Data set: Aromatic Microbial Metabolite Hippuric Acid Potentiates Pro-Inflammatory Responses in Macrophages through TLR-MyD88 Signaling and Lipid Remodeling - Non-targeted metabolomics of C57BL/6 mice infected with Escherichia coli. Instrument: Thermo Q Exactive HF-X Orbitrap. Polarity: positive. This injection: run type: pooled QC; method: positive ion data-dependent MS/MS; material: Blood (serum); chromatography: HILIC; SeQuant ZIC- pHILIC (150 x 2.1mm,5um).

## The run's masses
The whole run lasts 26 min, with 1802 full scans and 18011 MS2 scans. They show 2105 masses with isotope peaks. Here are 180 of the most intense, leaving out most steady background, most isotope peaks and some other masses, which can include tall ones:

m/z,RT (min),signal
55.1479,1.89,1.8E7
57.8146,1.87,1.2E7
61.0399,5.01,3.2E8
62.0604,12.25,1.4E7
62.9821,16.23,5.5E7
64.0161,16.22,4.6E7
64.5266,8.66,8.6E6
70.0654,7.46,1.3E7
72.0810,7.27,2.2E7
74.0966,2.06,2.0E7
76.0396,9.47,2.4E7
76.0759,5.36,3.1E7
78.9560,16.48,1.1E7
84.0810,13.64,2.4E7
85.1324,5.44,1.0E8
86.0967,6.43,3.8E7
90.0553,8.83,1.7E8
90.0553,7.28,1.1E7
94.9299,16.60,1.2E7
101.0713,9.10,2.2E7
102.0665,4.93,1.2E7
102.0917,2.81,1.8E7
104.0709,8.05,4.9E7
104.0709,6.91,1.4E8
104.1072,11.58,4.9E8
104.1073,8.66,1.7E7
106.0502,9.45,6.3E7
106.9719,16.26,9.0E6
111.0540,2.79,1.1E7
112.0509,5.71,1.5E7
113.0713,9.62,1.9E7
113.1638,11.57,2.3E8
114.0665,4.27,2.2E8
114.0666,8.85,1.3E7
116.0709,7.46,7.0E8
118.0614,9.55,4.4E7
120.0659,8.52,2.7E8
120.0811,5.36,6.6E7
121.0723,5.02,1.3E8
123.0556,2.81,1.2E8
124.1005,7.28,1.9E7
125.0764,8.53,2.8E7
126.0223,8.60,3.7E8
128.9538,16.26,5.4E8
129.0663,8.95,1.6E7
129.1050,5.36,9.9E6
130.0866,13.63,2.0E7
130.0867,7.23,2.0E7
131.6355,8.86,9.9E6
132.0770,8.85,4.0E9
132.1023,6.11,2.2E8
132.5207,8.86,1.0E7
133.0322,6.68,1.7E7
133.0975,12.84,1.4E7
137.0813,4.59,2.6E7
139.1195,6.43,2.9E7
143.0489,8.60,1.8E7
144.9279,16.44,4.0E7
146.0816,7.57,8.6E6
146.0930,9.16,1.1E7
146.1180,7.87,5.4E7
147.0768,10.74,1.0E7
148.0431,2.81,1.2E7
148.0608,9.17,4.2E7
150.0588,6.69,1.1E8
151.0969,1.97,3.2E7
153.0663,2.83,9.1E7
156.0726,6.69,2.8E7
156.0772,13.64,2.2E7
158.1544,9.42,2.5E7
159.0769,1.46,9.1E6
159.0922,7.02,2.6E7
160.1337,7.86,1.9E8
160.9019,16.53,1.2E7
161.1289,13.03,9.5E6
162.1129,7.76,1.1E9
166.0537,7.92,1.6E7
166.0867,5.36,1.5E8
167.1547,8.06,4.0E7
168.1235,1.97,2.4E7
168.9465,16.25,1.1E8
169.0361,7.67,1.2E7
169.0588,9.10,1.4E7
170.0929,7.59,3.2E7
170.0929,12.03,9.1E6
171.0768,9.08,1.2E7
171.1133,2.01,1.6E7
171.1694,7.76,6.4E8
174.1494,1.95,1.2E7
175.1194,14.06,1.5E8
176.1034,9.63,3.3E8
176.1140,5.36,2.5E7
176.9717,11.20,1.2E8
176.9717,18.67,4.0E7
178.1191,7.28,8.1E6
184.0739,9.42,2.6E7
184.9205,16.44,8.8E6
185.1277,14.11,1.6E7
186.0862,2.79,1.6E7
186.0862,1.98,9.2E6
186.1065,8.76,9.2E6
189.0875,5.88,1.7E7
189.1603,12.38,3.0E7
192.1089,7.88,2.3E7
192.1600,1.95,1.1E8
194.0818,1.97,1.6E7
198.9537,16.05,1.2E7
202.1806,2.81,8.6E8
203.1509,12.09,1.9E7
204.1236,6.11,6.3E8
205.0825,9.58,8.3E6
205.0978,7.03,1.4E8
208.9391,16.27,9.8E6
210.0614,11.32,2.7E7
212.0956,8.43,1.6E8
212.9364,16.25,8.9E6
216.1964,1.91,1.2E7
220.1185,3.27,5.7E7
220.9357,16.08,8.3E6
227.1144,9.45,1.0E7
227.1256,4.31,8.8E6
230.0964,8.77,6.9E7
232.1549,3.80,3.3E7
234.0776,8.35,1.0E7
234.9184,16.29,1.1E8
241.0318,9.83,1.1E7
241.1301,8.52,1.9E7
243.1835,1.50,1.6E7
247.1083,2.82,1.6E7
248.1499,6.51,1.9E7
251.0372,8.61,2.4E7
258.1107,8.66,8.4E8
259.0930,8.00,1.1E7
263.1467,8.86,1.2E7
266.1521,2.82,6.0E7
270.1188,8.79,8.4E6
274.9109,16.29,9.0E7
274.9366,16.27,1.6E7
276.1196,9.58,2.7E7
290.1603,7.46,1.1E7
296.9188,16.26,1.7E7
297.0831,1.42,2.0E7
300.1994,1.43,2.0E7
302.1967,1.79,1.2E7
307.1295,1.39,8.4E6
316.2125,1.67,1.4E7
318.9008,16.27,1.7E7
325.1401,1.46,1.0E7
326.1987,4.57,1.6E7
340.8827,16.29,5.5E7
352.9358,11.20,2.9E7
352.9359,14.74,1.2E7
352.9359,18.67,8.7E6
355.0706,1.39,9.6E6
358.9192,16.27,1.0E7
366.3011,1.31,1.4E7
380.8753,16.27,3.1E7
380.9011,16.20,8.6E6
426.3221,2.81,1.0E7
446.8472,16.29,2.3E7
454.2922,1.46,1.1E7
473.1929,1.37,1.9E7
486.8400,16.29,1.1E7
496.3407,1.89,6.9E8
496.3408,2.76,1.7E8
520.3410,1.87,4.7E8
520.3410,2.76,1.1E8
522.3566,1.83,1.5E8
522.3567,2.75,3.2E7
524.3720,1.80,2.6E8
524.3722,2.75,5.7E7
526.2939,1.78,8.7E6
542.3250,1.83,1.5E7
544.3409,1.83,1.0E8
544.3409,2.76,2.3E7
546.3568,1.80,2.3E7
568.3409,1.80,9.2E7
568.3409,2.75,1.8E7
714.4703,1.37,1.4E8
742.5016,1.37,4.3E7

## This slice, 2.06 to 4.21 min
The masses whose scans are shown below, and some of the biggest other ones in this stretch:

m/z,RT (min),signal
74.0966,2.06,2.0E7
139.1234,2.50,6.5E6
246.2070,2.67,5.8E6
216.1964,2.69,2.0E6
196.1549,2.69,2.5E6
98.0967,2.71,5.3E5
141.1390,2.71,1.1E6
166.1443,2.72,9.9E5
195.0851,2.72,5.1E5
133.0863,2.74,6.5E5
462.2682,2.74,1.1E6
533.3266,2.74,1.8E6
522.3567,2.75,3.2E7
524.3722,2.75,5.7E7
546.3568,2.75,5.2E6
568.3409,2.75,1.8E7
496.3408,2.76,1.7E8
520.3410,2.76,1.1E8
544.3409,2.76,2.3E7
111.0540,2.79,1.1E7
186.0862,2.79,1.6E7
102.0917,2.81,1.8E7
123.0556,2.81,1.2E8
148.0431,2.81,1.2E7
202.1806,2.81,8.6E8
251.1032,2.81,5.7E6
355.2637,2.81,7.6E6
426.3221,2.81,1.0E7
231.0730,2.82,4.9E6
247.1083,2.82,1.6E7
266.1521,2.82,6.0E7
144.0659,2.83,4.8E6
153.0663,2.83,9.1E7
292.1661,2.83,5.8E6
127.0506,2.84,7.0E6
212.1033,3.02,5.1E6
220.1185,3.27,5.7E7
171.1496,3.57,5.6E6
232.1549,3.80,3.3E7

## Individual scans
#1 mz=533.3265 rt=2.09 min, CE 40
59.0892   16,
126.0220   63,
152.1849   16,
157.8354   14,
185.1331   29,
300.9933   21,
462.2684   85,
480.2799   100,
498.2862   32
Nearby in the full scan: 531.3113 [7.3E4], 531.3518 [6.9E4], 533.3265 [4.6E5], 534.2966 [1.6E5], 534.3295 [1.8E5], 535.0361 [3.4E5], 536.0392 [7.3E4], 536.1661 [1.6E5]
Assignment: Ion C26H49N2O7S+, likely [M+NH4]+ of C26H45NO7S; structure open. Confidence 0.97. Class: Steroids and steroid derivatives.
Possible structures for C26H45NO7S [M+NH4]+ (probability):
  CC(CCC(=O)NCCS(=O)(=O)O)C1CCC2(O)C3C(O)CC4CC(O)CCC4(C)C3CCC12C: 0.06
  taurohyocholic acid, CC(CCC(=O)NCCS(=O)(=O)O)C1CCC2C3C(O)C(O)C4CC(O)CCC4(C)C3CCC12C: 0.05
  CC(CCC(=O)NCCS(=O)(=O)O)C1CCC2C3(O)CCC4CC(O)CCC4(C)C3CC(O)C12C: 0.04
  something else: 0.85
Assigned peaks:
  480.2799 = C26H42NO5S+ loss of 2 H2O + NH3
  462.2684 = C26H40NO4S+
  185.1331 = C14H17+
  126.0220 = C2H8NO3S+

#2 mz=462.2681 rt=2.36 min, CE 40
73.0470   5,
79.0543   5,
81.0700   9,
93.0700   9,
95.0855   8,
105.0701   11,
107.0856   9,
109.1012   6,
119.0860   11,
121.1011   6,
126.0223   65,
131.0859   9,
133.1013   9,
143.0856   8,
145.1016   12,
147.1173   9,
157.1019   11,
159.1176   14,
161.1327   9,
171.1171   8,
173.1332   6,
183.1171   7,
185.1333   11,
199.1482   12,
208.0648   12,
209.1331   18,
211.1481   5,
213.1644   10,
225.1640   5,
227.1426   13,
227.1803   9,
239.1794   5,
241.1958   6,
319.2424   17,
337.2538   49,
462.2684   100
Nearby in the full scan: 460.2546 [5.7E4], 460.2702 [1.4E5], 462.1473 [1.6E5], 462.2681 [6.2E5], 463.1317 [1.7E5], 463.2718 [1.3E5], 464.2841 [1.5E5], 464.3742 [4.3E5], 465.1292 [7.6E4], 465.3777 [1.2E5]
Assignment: This mass peaks at the same time as that of scan 1, whose fragments include this mass, so it may be a piece broken off in the ion source. Going by this scan only: Tentative composition C26H40NO4S+. Confidence 0.64.
Assigned peaks:
  462.2684 = precursor
  337.2538 = C24H33O+ loss of C2H7NO3S
  319.2424 = C24H31+
  241.1958 = C18H25+
  239.1794 = C18H23+
  227.1803 = C17H23+
  225.1640 = C17H21+
  213.1644 = C16H21+
  211.1481 = C16H19+
  209.1331 = C16H17+
  208.0648 = C7H14NO4S+
  199.1482 = C15H19+
  185.1333 = C14H17+
  183.1171 = C14H15+
  173.1332 = C13H17+
  171.1171 = C13H15+
  161.1327 = C12H17+
  159.1176 = C12H15+
  157.1019 = C12H13+
  147.1173 = C11H15+
  145.1016 = C11H13+
  143.0856 = C11H11+
  133.1013 = C10H13+
  131.0859 = C10H11+
  126.0223 = C2H8NO3S+
  121.1011 = C9H13+
  119.0860 = C9H11+
  109.1012 = C8H13+
  107.0856 = C8H11+
  105.0701 = C8H9+
  95.0855 = C7H11+
  93.0700 = C7H9+
  81.0700 = C6H9+
  79.0543 = C6H7+

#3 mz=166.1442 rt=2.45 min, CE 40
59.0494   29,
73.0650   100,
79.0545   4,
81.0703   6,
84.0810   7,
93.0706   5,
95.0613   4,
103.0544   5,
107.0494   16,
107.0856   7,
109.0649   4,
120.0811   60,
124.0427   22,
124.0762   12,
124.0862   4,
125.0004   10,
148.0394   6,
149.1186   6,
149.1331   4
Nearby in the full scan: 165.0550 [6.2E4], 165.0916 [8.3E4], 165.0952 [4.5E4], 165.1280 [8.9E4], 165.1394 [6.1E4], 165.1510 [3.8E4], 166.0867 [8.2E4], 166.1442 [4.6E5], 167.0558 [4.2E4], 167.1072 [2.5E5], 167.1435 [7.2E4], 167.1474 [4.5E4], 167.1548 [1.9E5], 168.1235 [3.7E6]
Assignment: Ion C7H20NO3+, likely [M+NH4]+ of C7H16O3; structure open. Confidence 0.99.
Assigned peaks:
  149.1186 = C7H17O3+ loss of NH3
  81.0703 = C6H9+
  79.0545 = C6H7+
  73.0650 = C4H9O+
  59.0494 = C3H7O+

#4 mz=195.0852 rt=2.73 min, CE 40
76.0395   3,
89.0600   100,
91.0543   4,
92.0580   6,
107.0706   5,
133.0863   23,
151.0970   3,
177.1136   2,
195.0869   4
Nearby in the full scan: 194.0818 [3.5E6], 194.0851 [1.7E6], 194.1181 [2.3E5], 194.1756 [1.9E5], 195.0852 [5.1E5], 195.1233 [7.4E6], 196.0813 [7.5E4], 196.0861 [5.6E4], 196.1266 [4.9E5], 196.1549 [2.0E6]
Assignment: Fragments with one fitting formula: 133.0863 C6H13O3+, 107.0706 C4H11O3+, 89.0600 C4H9O2+. The spectrum may be mixed.

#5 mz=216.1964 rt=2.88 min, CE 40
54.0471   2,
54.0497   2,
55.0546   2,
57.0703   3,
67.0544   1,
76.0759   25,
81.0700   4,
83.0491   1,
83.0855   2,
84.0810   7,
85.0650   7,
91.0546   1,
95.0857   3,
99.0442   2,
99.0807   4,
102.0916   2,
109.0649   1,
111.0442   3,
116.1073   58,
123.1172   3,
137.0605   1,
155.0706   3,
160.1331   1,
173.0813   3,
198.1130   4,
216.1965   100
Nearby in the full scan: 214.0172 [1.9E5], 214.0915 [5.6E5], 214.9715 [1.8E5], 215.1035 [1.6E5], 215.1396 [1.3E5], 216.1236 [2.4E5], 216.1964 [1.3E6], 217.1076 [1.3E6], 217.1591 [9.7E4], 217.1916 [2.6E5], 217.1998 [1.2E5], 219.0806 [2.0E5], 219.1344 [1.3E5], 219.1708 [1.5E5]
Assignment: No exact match. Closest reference: 4-Hydroxy-1-(2-hydroxyethyl)-2,2,6,6-tetramethylpiperidine, CC1(C)CC(O)CC(C)(C)N1CCO ([M+H]+ 202.1802), shifted by +14.0157 (+CH2). That gives C12H25NO2 ([M+H]+). The formula is firmer than the structure.
Assigned peaks:
  216.1965 = precursor
  123.1172 = C9H15+
  116.1073 = C6H14NO+ loss of C6H12O
  102.0916 = C5H12NO+ loss of C7H14O
  99.0807 = C6H11O+ loss of C6H15NO
  95.0857 = C7H11+
  85.0650 = C5H9O+ loss of C7H17NO
  84.0810 = C5H10N+ loss of C7H16O2
  83.0855 = C6H11+ loss of C6H15NO2
  81.0700 = C6H9+
  76.0759 = C3H10NO+ loss of C9H16O
  67.0544 = C5H7+
  57.0703 = C4H9+ loss of C8H17NO2
  55.0546 = C4H7+ loss of C8H19NO2

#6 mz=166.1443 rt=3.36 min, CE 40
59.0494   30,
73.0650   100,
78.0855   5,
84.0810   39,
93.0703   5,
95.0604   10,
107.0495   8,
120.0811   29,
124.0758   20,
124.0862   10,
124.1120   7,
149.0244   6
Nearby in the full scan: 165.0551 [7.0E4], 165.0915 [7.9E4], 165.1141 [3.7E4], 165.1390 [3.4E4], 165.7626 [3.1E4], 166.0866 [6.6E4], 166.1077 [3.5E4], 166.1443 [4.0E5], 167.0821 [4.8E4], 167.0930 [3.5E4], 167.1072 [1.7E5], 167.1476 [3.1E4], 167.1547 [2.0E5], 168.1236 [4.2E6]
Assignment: The ion is C7H20NO3+. Confidence 0.98. Class: Organooxygen compounds.
Assigned peaks:
  73.0650 = C4H9O+
  59.0494 = C3H7O+

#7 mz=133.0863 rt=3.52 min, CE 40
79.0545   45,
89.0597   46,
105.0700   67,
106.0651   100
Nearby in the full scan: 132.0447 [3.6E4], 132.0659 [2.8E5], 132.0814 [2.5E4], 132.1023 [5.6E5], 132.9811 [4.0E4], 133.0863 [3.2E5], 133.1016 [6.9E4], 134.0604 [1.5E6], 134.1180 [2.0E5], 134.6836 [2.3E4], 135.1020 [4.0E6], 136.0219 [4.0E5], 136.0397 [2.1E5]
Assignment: The ion is C6H13O3+. Possibly formed in the source.

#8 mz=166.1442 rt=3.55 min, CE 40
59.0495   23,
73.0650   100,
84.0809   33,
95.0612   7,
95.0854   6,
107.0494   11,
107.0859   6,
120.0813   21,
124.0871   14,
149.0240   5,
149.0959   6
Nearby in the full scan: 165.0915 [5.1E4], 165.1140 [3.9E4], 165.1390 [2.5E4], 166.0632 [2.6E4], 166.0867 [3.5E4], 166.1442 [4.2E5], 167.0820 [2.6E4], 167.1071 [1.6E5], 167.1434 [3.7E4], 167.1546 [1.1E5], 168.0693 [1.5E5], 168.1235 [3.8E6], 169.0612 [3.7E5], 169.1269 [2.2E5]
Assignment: The ion is C7H20NO3+. Confidence 0.98. Class: Organooxygen compounds.
Assigned peaks:
  95.0854 = C7H11+
  73.0650 = C4H9O+
  59.0495 = C3H7O+

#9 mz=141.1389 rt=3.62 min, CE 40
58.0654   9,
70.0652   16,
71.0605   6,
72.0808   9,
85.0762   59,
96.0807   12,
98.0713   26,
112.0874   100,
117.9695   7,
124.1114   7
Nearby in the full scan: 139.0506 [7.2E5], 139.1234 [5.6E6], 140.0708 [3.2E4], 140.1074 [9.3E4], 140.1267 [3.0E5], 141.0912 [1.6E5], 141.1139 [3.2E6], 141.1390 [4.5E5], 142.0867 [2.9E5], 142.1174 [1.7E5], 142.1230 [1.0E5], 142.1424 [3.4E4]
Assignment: Ion C8H17N2+, likely [M+H]+ of C8H16N2; structure open. The spectrum may be mixed.

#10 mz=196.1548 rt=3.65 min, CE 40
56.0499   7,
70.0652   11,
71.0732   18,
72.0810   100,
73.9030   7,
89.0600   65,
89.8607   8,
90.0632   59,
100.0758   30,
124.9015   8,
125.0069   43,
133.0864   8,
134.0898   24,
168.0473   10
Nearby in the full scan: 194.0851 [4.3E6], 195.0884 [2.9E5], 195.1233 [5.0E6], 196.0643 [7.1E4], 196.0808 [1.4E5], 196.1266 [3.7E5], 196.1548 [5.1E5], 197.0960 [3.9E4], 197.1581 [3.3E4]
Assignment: Tentative composition C8H22NO4+. This spectrum alone may not be enough to confirm it. Confidence 0.78. The spectrum may be mixed.
Assigned peaks:
  133.0864 = C6H13O3+
  89.0600 = C4H9O2+

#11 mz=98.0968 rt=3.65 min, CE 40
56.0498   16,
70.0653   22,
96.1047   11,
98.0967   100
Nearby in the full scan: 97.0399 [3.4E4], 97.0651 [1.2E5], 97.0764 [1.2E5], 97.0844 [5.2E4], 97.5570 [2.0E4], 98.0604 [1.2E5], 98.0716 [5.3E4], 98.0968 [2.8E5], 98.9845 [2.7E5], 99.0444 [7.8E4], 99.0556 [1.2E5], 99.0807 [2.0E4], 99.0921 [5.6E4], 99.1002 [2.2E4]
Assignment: The ion is C6H12N+. Confidence 0.99.
Assigned peaks:
  98.0967 = precursor
  70.0653 = C4H8N+ loss of C2H4
  56.0498 = C3H6N+ loss of C3H6

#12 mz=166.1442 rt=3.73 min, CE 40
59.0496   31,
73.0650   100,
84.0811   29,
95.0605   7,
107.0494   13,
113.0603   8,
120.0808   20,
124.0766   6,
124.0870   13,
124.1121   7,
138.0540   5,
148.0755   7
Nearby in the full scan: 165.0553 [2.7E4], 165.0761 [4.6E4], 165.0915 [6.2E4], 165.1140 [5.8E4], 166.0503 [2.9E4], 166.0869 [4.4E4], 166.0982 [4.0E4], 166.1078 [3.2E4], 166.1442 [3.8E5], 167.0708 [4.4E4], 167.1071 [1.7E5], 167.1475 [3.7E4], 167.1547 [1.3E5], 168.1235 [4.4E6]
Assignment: The ion is C7H20NO3+. Confidence 0.98. Class: Organooxygen compounds.
Assigned peaks:
  73.0650 = C4H9O+
  59.0496 = C3H7O+

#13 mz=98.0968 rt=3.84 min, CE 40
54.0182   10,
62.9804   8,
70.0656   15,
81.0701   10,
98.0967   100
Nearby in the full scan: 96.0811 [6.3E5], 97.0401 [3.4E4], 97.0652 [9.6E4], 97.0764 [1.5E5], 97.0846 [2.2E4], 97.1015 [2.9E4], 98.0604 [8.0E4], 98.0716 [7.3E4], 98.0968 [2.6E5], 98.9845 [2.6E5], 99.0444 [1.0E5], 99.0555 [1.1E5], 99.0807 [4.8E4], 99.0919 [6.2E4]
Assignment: The ion is C6H12N+. Confidence 0.99.
Possible structures for C6H11N [M+H]+ (probability):
  4-ethyl-2-azabicyclo[1.1.1]pentane, CCC1C2CC1N2: 0.14
  2,3,4-trimethyl-1,2-dihydroazete, CC1=C(C)C(C)N1: 0.07
  2-methylspiro[2.2]pentan-2-amine, CC1(N)CC12CC2: 0.07
  something else: 0.72
Assigned peaks:
  98.0967 = precursor
  81.0701 = C6H9+ loss of NH3
  70.0656 = C4H8N+ loss of C2H4

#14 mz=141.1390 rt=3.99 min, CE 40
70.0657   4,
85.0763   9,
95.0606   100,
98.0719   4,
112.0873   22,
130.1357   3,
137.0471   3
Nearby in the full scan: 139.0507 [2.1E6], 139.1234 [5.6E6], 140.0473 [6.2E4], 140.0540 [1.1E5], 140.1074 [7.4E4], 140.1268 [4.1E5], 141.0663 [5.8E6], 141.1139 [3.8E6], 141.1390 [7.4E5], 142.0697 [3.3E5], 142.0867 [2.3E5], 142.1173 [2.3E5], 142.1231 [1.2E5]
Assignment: Tentative composition C8H17N2+. Some main peaks are unassigned, so the spectrum may be mixed. The spectrum may be mixed.

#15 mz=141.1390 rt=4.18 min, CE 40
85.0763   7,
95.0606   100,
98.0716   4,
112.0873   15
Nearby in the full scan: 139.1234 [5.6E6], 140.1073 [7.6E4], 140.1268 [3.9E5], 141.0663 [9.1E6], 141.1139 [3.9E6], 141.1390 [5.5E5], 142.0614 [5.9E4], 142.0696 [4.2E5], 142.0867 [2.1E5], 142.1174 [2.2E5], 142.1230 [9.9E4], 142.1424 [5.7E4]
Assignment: Tentative composition C8H17N2+. Some main peaks are unassigned, so the spectrum may be mixed. The spectrum may be mixed.

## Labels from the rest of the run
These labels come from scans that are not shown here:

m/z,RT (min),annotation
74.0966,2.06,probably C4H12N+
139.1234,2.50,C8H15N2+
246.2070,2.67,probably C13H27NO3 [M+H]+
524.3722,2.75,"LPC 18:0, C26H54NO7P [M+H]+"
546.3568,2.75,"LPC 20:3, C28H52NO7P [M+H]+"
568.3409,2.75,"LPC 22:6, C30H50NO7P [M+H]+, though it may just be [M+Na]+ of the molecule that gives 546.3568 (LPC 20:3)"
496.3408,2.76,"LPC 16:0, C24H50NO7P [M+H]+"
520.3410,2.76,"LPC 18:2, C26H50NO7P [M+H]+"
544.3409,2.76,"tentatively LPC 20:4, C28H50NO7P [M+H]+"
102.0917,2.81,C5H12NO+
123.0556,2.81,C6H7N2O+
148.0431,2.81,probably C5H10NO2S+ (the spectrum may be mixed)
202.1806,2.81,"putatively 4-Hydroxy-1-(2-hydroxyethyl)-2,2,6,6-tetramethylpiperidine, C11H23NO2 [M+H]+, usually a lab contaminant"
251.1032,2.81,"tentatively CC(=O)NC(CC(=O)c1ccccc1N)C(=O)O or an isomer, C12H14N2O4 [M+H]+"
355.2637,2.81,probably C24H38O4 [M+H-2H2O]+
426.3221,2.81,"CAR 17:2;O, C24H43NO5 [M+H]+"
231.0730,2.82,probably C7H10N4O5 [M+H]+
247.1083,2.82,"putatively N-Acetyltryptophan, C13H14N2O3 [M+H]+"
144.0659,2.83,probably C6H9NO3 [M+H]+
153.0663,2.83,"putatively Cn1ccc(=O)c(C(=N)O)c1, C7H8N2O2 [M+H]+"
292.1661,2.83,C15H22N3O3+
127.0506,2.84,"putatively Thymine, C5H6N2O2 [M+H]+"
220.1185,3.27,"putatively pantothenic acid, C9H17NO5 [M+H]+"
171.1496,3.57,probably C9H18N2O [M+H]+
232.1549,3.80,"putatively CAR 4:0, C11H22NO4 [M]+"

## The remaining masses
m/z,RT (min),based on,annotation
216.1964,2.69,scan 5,probably C12H25NO2 [M+H]+
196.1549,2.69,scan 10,tentatively C8H22NO4+ (the spectrum may be mixed)
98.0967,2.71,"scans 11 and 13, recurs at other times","C6H12N+ (perhaps background, or a peak's tail)"
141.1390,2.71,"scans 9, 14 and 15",probably C8H16N2 [M+H]+ (the spectrum may be mixed)
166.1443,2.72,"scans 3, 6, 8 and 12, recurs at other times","probably C7H16O3 [M+NH4]+ (perhaps background, or a peak's tail)"
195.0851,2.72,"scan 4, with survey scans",probably an isotope peak of 194.0818
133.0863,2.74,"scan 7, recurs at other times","probably C6H13O3+ (perhaps background, or a peak's tail)"
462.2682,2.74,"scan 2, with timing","C26H40NO4S+, probably an in-source fragment of the molecule that gives 533.3266 (C26H45NO7S)"
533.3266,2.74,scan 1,probably C26H45NO7S [M+NH4]+
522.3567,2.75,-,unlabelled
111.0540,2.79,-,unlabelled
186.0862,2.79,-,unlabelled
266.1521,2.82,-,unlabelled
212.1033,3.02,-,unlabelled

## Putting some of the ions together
- At 2.74 min, 2 masses probably come from one molecule, C26H45NO7S: 533.3266 [M+NH4]+ and 462.2682 fragment.